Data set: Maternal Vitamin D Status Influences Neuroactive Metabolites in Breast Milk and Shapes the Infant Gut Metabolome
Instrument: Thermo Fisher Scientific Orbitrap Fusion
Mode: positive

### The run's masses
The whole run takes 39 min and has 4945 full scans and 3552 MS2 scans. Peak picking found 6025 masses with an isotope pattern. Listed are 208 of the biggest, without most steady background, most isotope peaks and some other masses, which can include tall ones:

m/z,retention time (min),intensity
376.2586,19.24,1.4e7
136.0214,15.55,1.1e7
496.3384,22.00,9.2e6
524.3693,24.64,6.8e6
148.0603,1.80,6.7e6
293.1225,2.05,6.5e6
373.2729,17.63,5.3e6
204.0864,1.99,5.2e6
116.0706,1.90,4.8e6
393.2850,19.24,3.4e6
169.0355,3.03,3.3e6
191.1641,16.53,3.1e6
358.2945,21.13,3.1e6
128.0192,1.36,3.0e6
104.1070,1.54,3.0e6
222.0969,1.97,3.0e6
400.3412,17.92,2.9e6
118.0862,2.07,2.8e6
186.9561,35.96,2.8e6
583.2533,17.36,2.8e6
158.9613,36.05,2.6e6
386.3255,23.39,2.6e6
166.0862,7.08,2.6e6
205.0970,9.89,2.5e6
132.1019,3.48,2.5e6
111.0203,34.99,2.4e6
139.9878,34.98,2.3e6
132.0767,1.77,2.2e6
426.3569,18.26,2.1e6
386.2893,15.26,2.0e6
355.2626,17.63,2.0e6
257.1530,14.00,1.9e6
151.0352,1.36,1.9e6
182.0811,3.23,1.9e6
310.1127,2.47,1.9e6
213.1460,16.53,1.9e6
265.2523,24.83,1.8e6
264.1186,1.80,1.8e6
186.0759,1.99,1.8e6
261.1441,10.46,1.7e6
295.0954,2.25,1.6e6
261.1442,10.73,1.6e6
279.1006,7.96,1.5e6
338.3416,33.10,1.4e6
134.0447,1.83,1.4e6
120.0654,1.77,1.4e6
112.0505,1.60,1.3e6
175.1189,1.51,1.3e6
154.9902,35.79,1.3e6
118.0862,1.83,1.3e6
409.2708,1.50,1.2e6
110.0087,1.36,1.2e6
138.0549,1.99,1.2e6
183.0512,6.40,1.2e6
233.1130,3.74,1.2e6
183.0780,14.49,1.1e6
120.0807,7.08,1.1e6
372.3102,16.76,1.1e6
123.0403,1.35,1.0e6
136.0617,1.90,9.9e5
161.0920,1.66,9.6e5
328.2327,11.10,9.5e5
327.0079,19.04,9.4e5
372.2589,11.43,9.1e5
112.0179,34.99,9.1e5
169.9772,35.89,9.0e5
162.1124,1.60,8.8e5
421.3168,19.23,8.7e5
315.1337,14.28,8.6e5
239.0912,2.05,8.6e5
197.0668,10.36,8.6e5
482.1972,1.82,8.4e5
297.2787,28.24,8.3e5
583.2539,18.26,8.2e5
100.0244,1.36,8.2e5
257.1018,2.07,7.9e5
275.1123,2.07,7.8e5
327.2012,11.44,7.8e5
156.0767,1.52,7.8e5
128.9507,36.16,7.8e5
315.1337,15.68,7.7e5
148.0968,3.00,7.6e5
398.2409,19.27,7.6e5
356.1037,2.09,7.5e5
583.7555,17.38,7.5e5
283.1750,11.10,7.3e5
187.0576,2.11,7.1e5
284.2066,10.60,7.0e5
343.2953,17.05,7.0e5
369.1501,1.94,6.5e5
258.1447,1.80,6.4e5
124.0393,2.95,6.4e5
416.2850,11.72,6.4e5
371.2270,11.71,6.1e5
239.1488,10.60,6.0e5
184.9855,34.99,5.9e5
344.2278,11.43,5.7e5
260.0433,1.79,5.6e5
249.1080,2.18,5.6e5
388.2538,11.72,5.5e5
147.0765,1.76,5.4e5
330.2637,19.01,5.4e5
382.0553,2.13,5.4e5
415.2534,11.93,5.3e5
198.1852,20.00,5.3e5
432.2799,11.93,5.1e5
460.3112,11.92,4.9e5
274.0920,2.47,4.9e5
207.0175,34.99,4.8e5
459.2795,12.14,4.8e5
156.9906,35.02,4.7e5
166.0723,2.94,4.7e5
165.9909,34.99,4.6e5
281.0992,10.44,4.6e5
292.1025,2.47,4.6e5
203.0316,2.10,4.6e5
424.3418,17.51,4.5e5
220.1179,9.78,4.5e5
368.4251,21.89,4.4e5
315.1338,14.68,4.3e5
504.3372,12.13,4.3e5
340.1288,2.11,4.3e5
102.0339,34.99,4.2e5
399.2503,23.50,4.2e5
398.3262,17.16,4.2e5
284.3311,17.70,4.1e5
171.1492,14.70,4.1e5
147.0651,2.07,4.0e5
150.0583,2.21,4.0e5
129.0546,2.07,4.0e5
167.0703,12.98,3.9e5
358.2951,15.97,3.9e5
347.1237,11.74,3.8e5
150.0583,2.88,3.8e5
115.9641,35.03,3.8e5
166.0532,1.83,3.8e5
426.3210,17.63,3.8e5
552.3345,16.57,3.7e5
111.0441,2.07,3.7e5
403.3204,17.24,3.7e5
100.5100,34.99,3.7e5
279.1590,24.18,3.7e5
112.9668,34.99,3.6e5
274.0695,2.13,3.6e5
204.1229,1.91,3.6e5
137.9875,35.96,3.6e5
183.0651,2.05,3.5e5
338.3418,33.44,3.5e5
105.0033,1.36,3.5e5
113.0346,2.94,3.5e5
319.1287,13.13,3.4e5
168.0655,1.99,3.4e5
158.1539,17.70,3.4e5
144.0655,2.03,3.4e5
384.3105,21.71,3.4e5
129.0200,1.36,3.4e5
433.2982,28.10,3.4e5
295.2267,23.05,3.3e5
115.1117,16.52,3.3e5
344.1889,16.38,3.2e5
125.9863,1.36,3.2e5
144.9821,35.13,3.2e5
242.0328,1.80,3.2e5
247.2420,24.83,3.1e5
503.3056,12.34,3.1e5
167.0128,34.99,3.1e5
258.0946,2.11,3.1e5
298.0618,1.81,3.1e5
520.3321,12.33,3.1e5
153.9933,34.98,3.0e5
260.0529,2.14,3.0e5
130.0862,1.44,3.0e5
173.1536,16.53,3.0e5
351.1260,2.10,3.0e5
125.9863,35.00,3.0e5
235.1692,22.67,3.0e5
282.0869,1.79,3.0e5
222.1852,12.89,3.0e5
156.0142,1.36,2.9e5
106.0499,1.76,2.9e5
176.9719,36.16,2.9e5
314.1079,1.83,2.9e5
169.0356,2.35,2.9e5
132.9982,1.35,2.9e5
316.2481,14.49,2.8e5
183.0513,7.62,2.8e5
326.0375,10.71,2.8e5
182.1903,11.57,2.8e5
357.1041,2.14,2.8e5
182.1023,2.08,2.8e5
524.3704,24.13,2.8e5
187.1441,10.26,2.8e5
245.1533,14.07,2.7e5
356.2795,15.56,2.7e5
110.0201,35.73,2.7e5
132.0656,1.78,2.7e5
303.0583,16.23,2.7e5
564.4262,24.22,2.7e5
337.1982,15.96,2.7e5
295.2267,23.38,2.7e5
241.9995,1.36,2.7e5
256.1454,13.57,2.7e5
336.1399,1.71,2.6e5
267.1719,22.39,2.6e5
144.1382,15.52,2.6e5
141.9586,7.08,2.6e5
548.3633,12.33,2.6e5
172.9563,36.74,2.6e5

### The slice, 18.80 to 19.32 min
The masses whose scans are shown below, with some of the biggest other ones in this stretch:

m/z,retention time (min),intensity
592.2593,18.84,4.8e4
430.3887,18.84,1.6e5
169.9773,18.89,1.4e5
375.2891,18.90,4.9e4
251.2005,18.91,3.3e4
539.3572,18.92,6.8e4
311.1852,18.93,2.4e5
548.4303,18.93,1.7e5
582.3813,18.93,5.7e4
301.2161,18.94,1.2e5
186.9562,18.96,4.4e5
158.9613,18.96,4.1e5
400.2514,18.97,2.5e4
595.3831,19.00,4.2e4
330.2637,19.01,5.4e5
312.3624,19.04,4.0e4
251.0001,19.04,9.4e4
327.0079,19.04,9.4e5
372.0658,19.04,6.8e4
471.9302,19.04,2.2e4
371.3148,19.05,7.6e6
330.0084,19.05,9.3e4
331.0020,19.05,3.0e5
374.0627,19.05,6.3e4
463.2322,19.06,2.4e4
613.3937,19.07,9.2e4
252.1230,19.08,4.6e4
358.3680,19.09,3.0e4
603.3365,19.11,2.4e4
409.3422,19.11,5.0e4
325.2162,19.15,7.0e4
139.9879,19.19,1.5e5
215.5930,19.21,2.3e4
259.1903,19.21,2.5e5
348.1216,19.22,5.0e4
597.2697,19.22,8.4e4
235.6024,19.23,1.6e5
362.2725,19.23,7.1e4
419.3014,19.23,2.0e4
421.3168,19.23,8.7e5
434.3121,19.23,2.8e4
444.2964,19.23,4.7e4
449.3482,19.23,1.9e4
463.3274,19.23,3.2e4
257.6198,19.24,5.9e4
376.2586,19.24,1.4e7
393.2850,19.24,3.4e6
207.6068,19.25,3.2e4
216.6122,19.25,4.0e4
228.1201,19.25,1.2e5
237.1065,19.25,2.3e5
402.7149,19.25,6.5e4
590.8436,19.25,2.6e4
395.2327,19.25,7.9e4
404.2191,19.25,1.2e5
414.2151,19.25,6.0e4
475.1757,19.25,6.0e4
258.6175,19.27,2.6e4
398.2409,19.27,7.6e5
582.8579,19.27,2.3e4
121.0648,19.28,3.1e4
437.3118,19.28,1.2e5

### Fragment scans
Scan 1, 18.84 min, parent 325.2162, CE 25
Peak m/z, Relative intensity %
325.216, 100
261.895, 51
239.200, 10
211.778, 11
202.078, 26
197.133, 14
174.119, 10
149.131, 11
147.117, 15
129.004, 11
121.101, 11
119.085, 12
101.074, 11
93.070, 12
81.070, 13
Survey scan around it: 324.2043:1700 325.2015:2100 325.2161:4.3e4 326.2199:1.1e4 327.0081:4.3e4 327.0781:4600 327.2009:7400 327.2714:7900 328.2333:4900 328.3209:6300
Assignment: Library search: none. No confident formula. By mass alone: 147.117 C11H15+, 121.101 C9H13+, 93.070 C7H9+, 81.070 C6H9+.

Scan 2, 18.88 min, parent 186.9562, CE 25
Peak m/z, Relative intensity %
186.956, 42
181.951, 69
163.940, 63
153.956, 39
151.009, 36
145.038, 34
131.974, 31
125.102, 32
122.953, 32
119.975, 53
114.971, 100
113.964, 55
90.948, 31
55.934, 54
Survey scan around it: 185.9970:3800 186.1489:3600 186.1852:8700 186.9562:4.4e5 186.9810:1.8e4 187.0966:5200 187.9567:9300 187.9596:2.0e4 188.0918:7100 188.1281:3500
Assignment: Likely inorganic or metal-containing ion.

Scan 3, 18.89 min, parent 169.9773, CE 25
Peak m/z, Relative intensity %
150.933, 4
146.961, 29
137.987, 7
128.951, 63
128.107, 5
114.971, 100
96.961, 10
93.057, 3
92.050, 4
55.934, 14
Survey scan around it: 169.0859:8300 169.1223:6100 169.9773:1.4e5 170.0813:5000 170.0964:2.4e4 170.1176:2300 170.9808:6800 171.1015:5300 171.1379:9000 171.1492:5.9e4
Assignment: Likely inorganic or metal-containing ion.

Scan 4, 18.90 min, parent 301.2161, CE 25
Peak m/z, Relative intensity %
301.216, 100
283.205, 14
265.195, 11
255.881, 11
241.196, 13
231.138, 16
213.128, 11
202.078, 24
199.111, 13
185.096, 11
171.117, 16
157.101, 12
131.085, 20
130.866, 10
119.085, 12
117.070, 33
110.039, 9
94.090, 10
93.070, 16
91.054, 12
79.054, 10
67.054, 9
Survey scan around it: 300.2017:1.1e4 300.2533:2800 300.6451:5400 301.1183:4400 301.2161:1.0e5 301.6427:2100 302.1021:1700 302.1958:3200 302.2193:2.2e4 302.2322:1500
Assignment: Tentatively the lipid FA 20:6 (C20H28O2, [M+H]+).
Peak formulas, by exact mass:
- 301.216 C20H29O2+ precursor
- 283.205 C20H27O+ (H2O lost)
- 265.195 C20H25+ (2 H2O lost)
- 231.138 C15H19O2+ (C5H10 lost)
- 213.128 C15H17O+ (C5H12O lost)
- 199.111 C14H15O+ (C6H14O lost)
- 185.096 C13H13O+ (C7H16O lost)
- 171.117 C13H15+ (C7H14O2 lost)
- 157.101 C12H13+ (C8H16O2 lost)
- 131.085 C10H11+ (C10H18O2 lost)
- 119.085 C9H11+ (C11H18O2 lost)
- 117.070 C9H9+ (C11H20O2 lost)
- 93.070 C7H9+
- 91.054 C7H7+
- 79.054 C6H7+
- 67.054 C5H7+

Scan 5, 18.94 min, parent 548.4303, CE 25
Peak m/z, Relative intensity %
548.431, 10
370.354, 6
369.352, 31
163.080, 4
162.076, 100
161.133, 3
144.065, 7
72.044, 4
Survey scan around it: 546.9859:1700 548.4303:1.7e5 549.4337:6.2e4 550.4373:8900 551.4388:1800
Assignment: Composition C33H58NO5+; not identified further. Likely class: Steroids and steroid derivatives.
Peak formulas, by exact mass:
- 548.431 C33H58NO5+ precursor
- 369.352 C27H45+ (C6H13NO5 lost)
- 162.076 C6H12NO4+
- 144.065 C6H10NO3+

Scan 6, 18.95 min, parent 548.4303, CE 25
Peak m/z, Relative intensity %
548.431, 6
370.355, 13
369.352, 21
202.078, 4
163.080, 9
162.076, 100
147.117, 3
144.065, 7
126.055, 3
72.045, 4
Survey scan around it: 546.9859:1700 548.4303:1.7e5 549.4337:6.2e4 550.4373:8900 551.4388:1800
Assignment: Tentatively CC(C)CCCC(C)C1CCC2C3CC=C4CC(OC5OC(CO)C(O)C(O)C5N)CCC4(C)C3CCC12C (C33H57NO5, [M+H]+). Likely class: Steroids and steroid derivatives.
Peak formulas, by exact mass:
- 548.431 C33H58NO5+ precursor
- 369.352 C27H45+ (C6H13NO5 lost)
- 162.076 C6H12NO4+
- 144.065 C6H10NO3+
Candidates for C33H57NO5 [M+H]+, with the chance of each:
- CC(C)CCCC(C)C1CCC2C3CC=C4CC(OC5OC(CO)C(O)C(O)C5N)CCC4(C)C3CCC12C: 0.59
- CC(C)CCCC(C)C1CCC2C3CC=C4CC(NC(C=O)C(O)C(O)C(O)CO)CCC4(C)C3CCC12C: 0.14
- none of these: 0.27

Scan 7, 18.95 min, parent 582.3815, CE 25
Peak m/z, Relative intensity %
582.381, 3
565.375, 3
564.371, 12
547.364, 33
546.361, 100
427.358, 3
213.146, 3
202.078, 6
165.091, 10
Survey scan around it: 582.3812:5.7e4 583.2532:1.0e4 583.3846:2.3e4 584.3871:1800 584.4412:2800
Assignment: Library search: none. No confident formula. Neutral losses: H2O to 564.371, 2 H2O to 546.361.

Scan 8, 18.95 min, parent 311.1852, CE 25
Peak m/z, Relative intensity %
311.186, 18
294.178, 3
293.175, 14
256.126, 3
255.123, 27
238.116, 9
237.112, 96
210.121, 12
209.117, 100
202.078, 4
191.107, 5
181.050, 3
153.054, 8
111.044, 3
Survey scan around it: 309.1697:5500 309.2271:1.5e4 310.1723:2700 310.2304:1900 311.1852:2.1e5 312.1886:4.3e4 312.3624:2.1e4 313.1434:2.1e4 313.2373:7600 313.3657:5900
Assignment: Best ion formula, uncertain: C17H27O5+.
Peak formulas, by exact mass:
- 311.186 C17H27O5+ precursor
- 293.175 C17H25O4+ (H2O lost)
- 255.123 C13H19O5+ (C4H8 lost)
- 237.112 C13H17O4+ (C4H10O lost)
- 209.117 C12H17O3+ (C5H10O2 lost)
- 191.107 C12H15O2+ (C5H12O3 lost)
- 153.054 C8H9O3+ (C9H18O2 lost)

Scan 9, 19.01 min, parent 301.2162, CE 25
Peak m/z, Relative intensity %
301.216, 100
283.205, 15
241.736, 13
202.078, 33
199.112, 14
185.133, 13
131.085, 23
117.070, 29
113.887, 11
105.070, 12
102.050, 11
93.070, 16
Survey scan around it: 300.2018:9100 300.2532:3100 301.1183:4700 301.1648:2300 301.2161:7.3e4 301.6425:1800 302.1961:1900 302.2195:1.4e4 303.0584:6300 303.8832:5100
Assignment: Likely formula C20H28O2 ([M+H]+, ion C20H29O2+).
Peak formulas, by exact mass:
- 301.216 C20H29O2+ precursor
- 283.205 C20H27O+ (H2O lost)
- 199.112 C14H15O+ (C6H14O lost)
- 185.133 C14H17+ (C6H12O2 lost)
- 131.085 C10H11+ (C10H18O2 lost)
- 117.070 C9H9+ (C11H20O2 lost)
- 105.070 C8H9+ (C12H20O2 lost)
- 93.070 C7H9+
Candidates for C20H28O2 [M+H]+, with the chance of each:
- Norgesterone, C=CC1(O)CCC2C3CCC4=C(CCC(=O)C4)C3CCC21C: 0.46
- CCC1CC2=CC(=O)CCC2C2CCC3(C)C(=CCC3O)C12: 0.04
- none of these: 0.50

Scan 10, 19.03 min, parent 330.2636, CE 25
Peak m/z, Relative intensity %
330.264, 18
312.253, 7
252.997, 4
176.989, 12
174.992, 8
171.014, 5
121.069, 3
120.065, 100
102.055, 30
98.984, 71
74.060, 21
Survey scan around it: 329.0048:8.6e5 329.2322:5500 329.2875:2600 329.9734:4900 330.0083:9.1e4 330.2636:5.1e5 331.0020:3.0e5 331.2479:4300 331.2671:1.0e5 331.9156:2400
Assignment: Likely formula C18H35NO4 ([M+H]+, ion C18H36NO4+). Likely class: Carboxylic acids and derivatives.
Peak formulas, by exact mass:
- 330.264 C18H36NO4+ precursor
- 312.253 C18H34NO3+ (H2O lost)
- 120.065 C4H10NO3+
- 102.055 C4H8NO2+
- 74.060 C3H8NO+
Candidates for C18H35NO4 [M+H]+, with the chance of each:
- 2-[2-hydroxyethyl(tetradecanoyl)amino]acetic acid, CCCCCCCCCCCCCC(=O)N(CCO)CC(=O)O: 0.43
- Thr-C14:0, CCCCCCCCCCCCCC(=O)NC(C(=O)O)C(C)O: 0.05
- none of these: 0.52

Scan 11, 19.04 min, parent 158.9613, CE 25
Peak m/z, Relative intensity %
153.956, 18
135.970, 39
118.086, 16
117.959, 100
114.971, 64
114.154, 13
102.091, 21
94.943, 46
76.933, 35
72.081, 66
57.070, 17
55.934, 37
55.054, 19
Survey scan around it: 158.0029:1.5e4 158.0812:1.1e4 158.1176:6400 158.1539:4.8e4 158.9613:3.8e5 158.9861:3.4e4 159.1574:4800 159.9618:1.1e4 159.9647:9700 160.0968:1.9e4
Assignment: Likely salt cluster ion.

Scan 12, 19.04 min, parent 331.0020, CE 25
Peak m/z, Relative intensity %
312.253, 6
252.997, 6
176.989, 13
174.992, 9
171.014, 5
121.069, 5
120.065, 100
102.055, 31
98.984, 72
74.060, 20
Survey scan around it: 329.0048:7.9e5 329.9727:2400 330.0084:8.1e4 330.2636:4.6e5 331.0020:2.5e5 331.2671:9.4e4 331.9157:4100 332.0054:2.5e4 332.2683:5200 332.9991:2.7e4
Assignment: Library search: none. No confident formula. By mass alone: 120.065 C4H10NO3+, 102.055 C4H8NO2+, 74.060 C3H8NO+. The spectrum may be mixed.

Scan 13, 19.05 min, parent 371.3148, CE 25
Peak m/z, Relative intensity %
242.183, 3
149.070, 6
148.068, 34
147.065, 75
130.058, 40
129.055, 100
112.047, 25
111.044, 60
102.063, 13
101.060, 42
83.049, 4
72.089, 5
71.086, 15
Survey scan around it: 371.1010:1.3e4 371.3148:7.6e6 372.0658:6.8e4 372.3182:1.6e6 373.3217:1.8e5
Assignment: Tentatively Di(2-ethylhexyl) adipate, CCCCC(CC)COC(=O)CCCCC(=O)OCC(CC)CCCC (C22H42O4, [M+H]+). Likely class: Fatty Acyls.
Peak formulas, by exact mass:
- 147.065 C6H11O4+
- 129.055 C6H9O3+
- 111.044 C6H7O2+
- 101.060 C5H9O2+
- 71.086 C5H11+
Candidates for C22H42O4 [M+H]+, with the chance of each:
- Di(2-ethylhexyl) adipate, CCCCC(CC)COC(=O)CCCCC(=O)OCC(CC)CCCC: 0.69
- none of these: 0.31

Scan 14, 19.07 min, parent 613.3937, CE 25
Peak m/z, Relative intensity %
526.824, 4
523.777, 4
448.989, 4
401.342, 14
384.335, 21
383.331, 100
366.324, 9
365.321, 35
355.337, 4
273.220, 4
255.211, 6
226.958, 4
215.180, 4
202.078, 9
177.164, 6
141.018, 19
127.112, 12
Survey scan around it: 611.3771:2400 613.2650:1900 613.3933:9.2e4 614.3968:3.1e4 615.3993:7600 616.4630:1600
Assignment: Tentatively cholestane-3,7,12,25-tetrol-3-glucuronide, CC(CCCC(C)(C)O)C1CCC2C3C(O)CC4CC(OC5OC(C(=O)O)C(O)C(O)C5O)CCC4(C)C3CC(O)C12C or a related isomer (C33H56O10, [M+H]+). Likely class: Steroids and steroid derivatives.
Peak formulas, by exact mass:
- 401.342 C27H45O2+
- 383.331 C27H43O+
- 255.211 C19H27+
- 215.180 C16H23+
- 177.164 C13H21+
- 141.018 C6H5O4+
- 127.112 C8H15O+
Candidates for C33H56O10 [M+H]+, with the chance of each:
- cholestane-3,7,12,25-tetrol-3-glucuronide, CC(CCCC(C)(C)O)C1CCC2C3C(O)CC4CC(OC5OC(C(=O)O)C(O)C(O)C5O)CCC4(C)C3CC(O)C12C: 0.13
- none of these: 0.87

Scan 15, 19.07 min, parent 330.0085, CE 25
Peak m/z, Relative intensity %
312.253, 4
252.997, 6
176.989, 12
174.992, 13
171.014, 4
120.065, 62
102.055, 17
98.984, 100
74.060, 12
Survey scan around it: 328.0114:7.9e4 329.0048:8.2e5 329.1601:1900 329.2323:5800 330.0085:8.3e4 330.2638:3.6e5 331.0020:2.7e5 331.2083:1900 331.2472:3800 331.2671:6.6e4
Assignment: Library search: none. No confident formula. By mass alone: 120.065 C4H10NO3+, 102.055 C4H8NO2+, 74.060 C3H8NO+. The spectrum may be mixed.

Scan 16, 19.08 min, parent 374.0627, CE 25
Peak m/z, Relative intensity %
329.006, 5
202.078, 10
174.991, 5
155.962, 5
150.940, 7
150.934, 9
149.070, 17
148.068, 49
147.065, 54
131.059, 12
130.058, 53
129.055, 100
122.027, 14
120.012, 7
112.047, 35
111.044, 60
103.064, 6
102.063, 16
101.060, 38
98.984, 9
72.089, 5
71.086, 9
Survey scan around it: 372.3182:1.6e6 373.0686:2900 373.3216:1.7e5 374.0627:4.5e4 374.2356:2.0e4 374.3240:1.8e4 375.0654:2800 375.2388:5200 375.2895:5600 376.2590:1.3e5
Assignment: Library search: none. No confident formula. By mass alone: 147.065 C6H11O4+, 129.055 C6H9O3+, 111.044 C6H7O2+, 101.060 C5H9O2+, 71.086 C5H11+. The spectrum may be mixed.

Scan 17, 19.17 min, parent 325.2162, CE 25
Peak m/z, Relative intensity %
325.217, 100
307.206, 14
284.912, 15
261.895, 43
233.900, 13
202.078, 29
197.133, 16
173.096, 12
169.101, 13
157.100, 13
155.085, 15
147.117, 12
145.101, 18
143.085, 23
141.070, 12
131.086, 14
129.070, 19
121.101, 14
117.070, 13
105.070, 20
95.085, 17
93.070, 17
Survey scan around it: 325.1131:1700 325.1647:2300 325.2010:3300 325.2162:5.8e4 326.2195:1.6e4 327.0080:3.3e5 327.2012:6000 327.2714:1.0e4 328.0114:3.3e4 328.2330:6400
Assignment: Composition C22H29O2+; not identified further.
Peak formulas, by exact mass:
- 325.217 C22H29O2+ precursor
- 307.206 C22H27O+ (H2O lost)
- 197.133 C15H17+ (C7H12O2 lost)
- 173.096 C12H13O+ (C10H16O lost)
- 169.101 C13H13+ (C9H16O2 lost)
- 157.100 C12H13+ (C10H16O2 lost)
- 155.085 C12H11+ (C10H18O2 lost)
- 147.117 C11H15+ (C11H14O2 lost)
- 145.101 C11H13+ (C11H16O2 lost)
- 143.085 C11H11+ (C11H18O2 lost)
- 141.070 C11H9+ (C11H20O2 lost)
- 131.086 C10H11+ (C12H18O2 lost)
- 129.070 C10H9+ (C12H20O2 lost)
- 121.101 C9H13+
- 117.070 C9H9+
- 105.070 C8H9+
- 95.085 C7H11+
- 93.070 C7H9+

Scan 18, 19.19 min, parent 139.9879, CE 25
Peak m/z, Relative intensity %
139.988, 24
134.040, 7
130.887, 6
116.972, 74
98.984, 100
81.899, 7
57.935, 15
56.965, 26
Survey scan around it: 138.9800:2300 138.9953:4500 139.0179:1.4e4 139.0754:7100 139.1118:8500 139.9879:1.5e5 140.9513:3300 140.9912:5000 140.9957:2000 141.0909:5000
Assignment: Likely inorganic or metal-containing ion.

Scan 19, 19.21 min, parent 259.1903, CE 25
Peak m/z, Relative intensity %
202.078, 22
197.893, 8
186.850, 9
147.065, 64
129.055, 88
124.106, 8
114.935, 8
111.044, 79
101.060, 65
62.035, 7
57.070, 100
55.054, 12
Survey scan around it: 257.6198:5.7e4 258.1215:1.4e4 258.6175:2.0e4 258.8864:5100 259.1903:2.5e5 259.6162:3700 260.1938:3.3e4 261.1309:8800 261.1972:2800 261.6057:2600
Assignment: [M+H]+ of C14H26O4; probably Mono(2-ethylhexyl) adipate, CCCCC(CC)COC(=O)CCCCC(=O)O or a near isomer. Likely class: Fatty Acyls.
Peak formulas, by exact mass:
- 147.065 C6H11O4+ (C8H16 lost)
- 129.055 C6H9O3+ (C8H18O lost)
- 111.044 C6H7O2+
- 101.060 C5H9O2+ (C9H18O2 lost)
- 57.070 C4H9+
- 55.054 C4H7+
Candidates for C14H26O4 [M+H]+, with the chance of each:
- Mono(2-ethylhexyl) adipate, CCCCC(CC)COC(=O)CCCCC(=O)O: 0.20
- Diisobutyl adipate, CC(C)COC(=O)CCCCC(=O)OCC(C)C: 0.04
- none of these: 0.76

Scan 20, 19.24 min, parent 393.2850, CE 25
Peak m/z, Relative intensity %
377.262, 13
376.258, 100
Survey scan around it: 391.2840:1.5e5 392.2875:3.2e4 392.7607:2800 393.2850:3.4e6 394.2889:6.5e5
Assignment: Likely formula C21H33N3O3 ([M+NH4]+, ion C21H37N4O3+). Likely class: Benzene and substituted derivatives.
Peak formulas, by exact mass:
- 376.258 C21H34N3O3+ (NH3 lost)
Candidates for C21H33N3O3 [M+NH4]+, with the chance of each:
- CC(C)(C)C(=O)Nc1cc(NC(=O)C(C)(C)C)cc(NC(=O)C(C)(C)C)c1: 0.55
- N-[3,5-bis(2-methylbutanoylamino)phenyl]-2-methylbutanamide, CCC(C)C(=O)Nc1cc(NC(=O)C(C)CC)cc(NC(=O)C(C)CC)c1: 0.05
- none of these: 0.40

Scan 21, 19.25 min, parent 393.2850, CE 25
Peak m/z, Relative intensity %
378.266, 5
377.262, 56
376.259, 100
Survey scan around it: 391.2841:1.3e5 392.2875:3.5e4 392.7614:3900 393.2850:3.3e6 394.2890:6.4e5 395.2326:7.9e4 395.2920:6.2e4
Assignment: Best ion formula, uncertain: C21H37N4O3+.
Peak formulas, by exact mass:
- 376.259 C21H34N3O3+ (NH3 lost)
Candidates for C21H33N3O3 [M+NH4]+, with the chance of each:
- CC(C)(C)C(=O)Nc1cc(NC(=O)C(C)(C)C)cc(NC(=O)C(C)(C)C)c1: 0.37
- none of these: 0.63

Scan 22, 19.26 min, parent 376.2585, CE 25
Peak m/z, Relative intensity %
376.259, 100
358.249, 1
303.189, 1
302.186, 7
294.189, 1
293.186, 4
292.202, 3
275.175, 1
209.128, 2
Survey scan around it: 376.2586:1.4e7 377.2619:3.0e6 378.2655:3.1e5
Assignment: Elutes with scan 20, and together they fit one molecule, C21H33N3O3, as [M+NH4]+ there and [M+H]+ here. So this ion is probably C21H34N3O3+.
Peak formulas, by exact mass:
- 376.259 C21H34N3O3+ precursor
- 358.249 C21H32N3O2+ (H2O lost)
- 302.186 C17H24N3O2+ (C4H10O lost)
- 293.186 C16H25N2O3+ (C5H9N lost)
- 292.202 C16H26N3O2+ (C5H8O lost)
- 275.175 C16H23N2O2+ (C5H11NO lost)
- 209.128 C11H17N2O2+ (C10H17NO lost)

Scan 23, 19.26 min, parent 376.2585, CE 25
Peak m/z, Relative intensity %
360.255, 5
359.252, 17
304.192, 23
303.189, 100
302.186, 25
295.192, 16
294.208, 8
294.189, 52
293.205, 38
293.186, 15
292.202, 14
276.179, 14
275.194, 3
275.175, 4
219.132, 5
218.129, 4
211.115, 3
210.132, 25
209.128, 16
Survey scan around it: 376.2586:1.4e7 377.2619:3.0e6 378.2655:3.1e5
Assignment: Comes out with scan 20, and together they fit one molecule, C21H33N3O3, as [M+NH4]+ there and [M+H]+ here. The ion is then C21H34N3O3+.

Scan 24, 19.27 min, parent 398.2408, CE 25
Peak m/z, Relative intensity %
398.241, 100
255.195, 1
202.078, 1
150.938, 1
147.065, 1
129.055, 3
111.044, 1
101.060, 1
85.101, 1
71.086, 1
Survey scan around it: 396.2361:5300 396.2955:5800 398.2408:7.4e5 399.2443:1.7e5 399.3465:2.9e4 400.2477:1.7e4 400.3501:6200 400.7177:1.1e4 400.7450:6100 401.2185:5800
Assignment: Elutes with scan 20, and together they fit one molecule, C21H33N3O3, as [M+NH4]+ there and [M+Na]+ here. [M+Na]+ of C21H33N3O3, probably CC(C)(C)C(=O)Nc1cc(NC(=O)C(C)(C)C)cc(NC(=O)C(C)(C)C)c1. Another ion of the same compound would help confirm this.
Peak formulas, by exact mass:
- 398.241 C21H33N3NaO3+ precursor
- 255.195 C15H27O3+ (C6H6N3Na lost)
- 129.055 C6H9O3+
- 111.044 C6H7O2+
- 101.060 C5H9O2+
- 85.101 C6H13+
- 71.086 C5H11+

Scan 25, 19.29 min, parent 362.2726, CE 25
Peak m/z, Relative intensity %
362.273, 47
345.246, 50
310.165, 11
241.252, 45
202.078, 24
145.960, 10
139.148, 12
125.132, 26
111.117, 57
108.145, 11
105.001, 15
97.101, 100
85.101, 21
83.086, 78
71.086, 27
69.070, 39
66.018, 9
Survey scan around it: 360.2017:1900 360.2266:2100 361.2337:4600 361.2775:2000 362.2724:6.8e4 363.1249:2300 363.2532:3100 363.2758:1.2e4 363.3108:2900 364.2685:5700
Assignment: Composition C19H40NO3S+; not identified further. Likely class: Carboxylic acids and derivatives.
Peak formulas, by exact mass:
- 362.273 C19H40NO3S+ precursor
- 345.246 C19H37O3S+ (NH3 lost)
- 241.252 C16H33O+ (C3H7NO2S lost)
- 139.148 C10H19+
- 125.132 C9H17+
- 111.117 C8H15+
- 105.001 C3H5O2S+
- 97.101 C7H13+
- 85.101 C6H13+
- 83.086 C6H11+
- 71.086 C5H11+
- 69.070 C5H9+

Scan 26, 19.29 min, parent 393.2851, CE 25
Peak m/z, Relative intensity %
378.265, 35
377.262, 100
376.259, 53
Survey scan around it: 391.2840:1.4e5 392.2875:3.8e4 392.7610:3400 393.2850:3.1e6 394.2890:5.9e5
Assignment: Elutes with scan 24, and the two masses fit one molecule, C21H33N3O3, as [M+Na]+ there and [M+NH4]+ here. The ion is then C21H37N4O3+.

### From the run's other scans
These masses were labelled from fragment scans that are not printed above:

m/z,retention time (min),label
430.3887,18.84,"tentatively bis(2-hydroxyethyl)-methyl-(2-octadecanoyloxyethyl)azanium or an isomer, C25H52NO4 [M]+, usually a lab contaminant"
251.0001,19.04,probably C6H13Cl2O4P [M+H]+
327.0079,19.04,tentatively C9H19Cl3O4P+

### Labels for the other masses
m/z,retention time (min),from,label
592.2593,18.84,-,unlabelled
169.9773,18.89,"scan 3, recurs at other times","probably an inorganic or metal-containing ion (perhaps background, or a peak's tail)"
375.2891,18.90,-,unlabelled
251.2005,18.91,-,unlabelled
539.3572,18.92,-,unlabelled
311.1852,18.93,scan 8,tentatively C17H27O5+
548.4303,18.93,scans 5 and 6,"tentatively CC(C)CCCC(C)C1CCC2C3CC=C4CC(OC5OC(CO)C(O)C(O)C5N)CCC4(C)C3CCC12C, C33H57NO5 [M+H]+"
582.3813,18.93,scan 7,unlabelled
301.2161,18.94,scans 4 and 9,"tentatively FA 20:6, C20H28O2 [M+H]+"
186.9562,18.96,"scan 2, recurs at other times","probably an inorganic or metal-containing ion (perhaps background, or a peak's tail)"
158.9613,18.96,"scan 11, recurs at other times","probably a salt cluster ion (perhaps background, or a peak's tail)"
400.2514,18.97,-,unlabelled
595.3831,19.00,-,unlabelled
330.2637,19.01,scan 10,probably C18H35NO4 [M+H]+
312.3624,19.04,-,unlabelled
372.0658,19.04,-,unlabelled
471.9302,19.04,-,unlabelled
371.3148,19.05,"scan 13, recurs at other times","tentatively Di(2-ethylhexyl) adipate, C22H42O4 [M+H]+, usually a lab contaminant (perhaps background, or a peak's tail)"
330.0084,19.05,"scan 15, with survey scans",probably an isotope peak of 327.0079
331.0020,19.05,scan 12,unlabelled
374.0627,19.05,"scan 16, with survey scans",probably an isotope peak of 372.0658
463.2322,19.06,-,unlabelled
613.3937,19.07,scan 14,"tentatively cholestane-3,7,12,25-tetrol-3-glucuronide or an isomer, C33H56O10 [M+H]+"
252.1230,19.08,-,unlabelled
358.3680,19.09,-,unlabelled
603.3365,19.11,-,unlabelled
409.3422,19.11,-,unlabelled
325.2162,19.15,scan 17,C22H29O2+
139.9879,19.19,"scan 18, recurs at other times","probably an inorganic or metal-containing ion (perhaps background, or a peak's tail)"
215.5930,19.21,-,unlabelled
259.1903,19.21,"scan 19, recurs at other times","likely Mono(2-ethylhexyl) adipate or an isomer, C14H26O4 [M+H]+, usually a lab contaminant (perhaps background, or a peak's tail)"
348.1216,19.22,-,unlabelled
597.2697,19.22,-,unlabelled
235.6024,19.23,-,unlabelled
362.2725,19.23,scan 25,C19H40NO3S+
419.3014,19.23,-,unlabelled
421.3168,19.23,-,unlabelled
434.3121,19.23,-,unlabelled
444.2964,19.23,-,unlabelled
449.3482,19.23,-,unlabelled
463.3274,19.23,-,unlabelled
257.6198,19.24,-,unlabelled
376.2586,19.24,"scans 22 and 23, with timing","probably [M+H]+ of the molecule that gives 398.2409 (C21H33N3O3), usually a lab contaminant"
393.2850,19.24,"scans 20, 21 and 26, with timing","probably [M+NH4]+ of the molecule that gives 398.2409 (C21H33N3O3), usually a lab contaminant"
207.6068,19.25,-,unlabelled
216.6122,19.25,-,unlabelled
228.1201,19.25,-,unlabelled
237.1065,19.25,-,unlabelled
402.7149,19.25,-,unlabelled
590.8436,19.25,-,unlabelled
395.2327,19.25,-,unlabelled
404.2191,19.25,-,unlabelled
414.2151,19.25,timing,"probably [M+K]+ of the molecule that gives 398.2409 (C21H33N3O3), usually a lab contaminant"
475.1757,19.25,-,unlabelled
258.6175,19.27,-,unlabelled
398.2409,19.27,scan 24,"likely CC(C)(C)C(=O)Nc1cc(NC(=O)C(C)(C)C)cc(NC(=O)C(C)(C)C)c1, C21H33N3O3 [M+Na]+, usually a lab contaminant"
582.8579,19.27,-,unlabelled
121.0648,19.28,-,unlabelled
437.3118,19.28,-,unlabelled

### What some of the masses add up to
- At 19.27 min, 4 masses probably come from one molecule, likely CC(C)(C)C(=O)Nc1cc(NC(=O)C(C)(C)C)cc(NC(=O)C(C)(C)C)c1 (C21H33N3O3), usually a lab contaminant: 398.2409 [M+Na]+, 376.2586 [M+H]+, 393.2850 [M+NH4]+ and 414.2151 [M+K]+.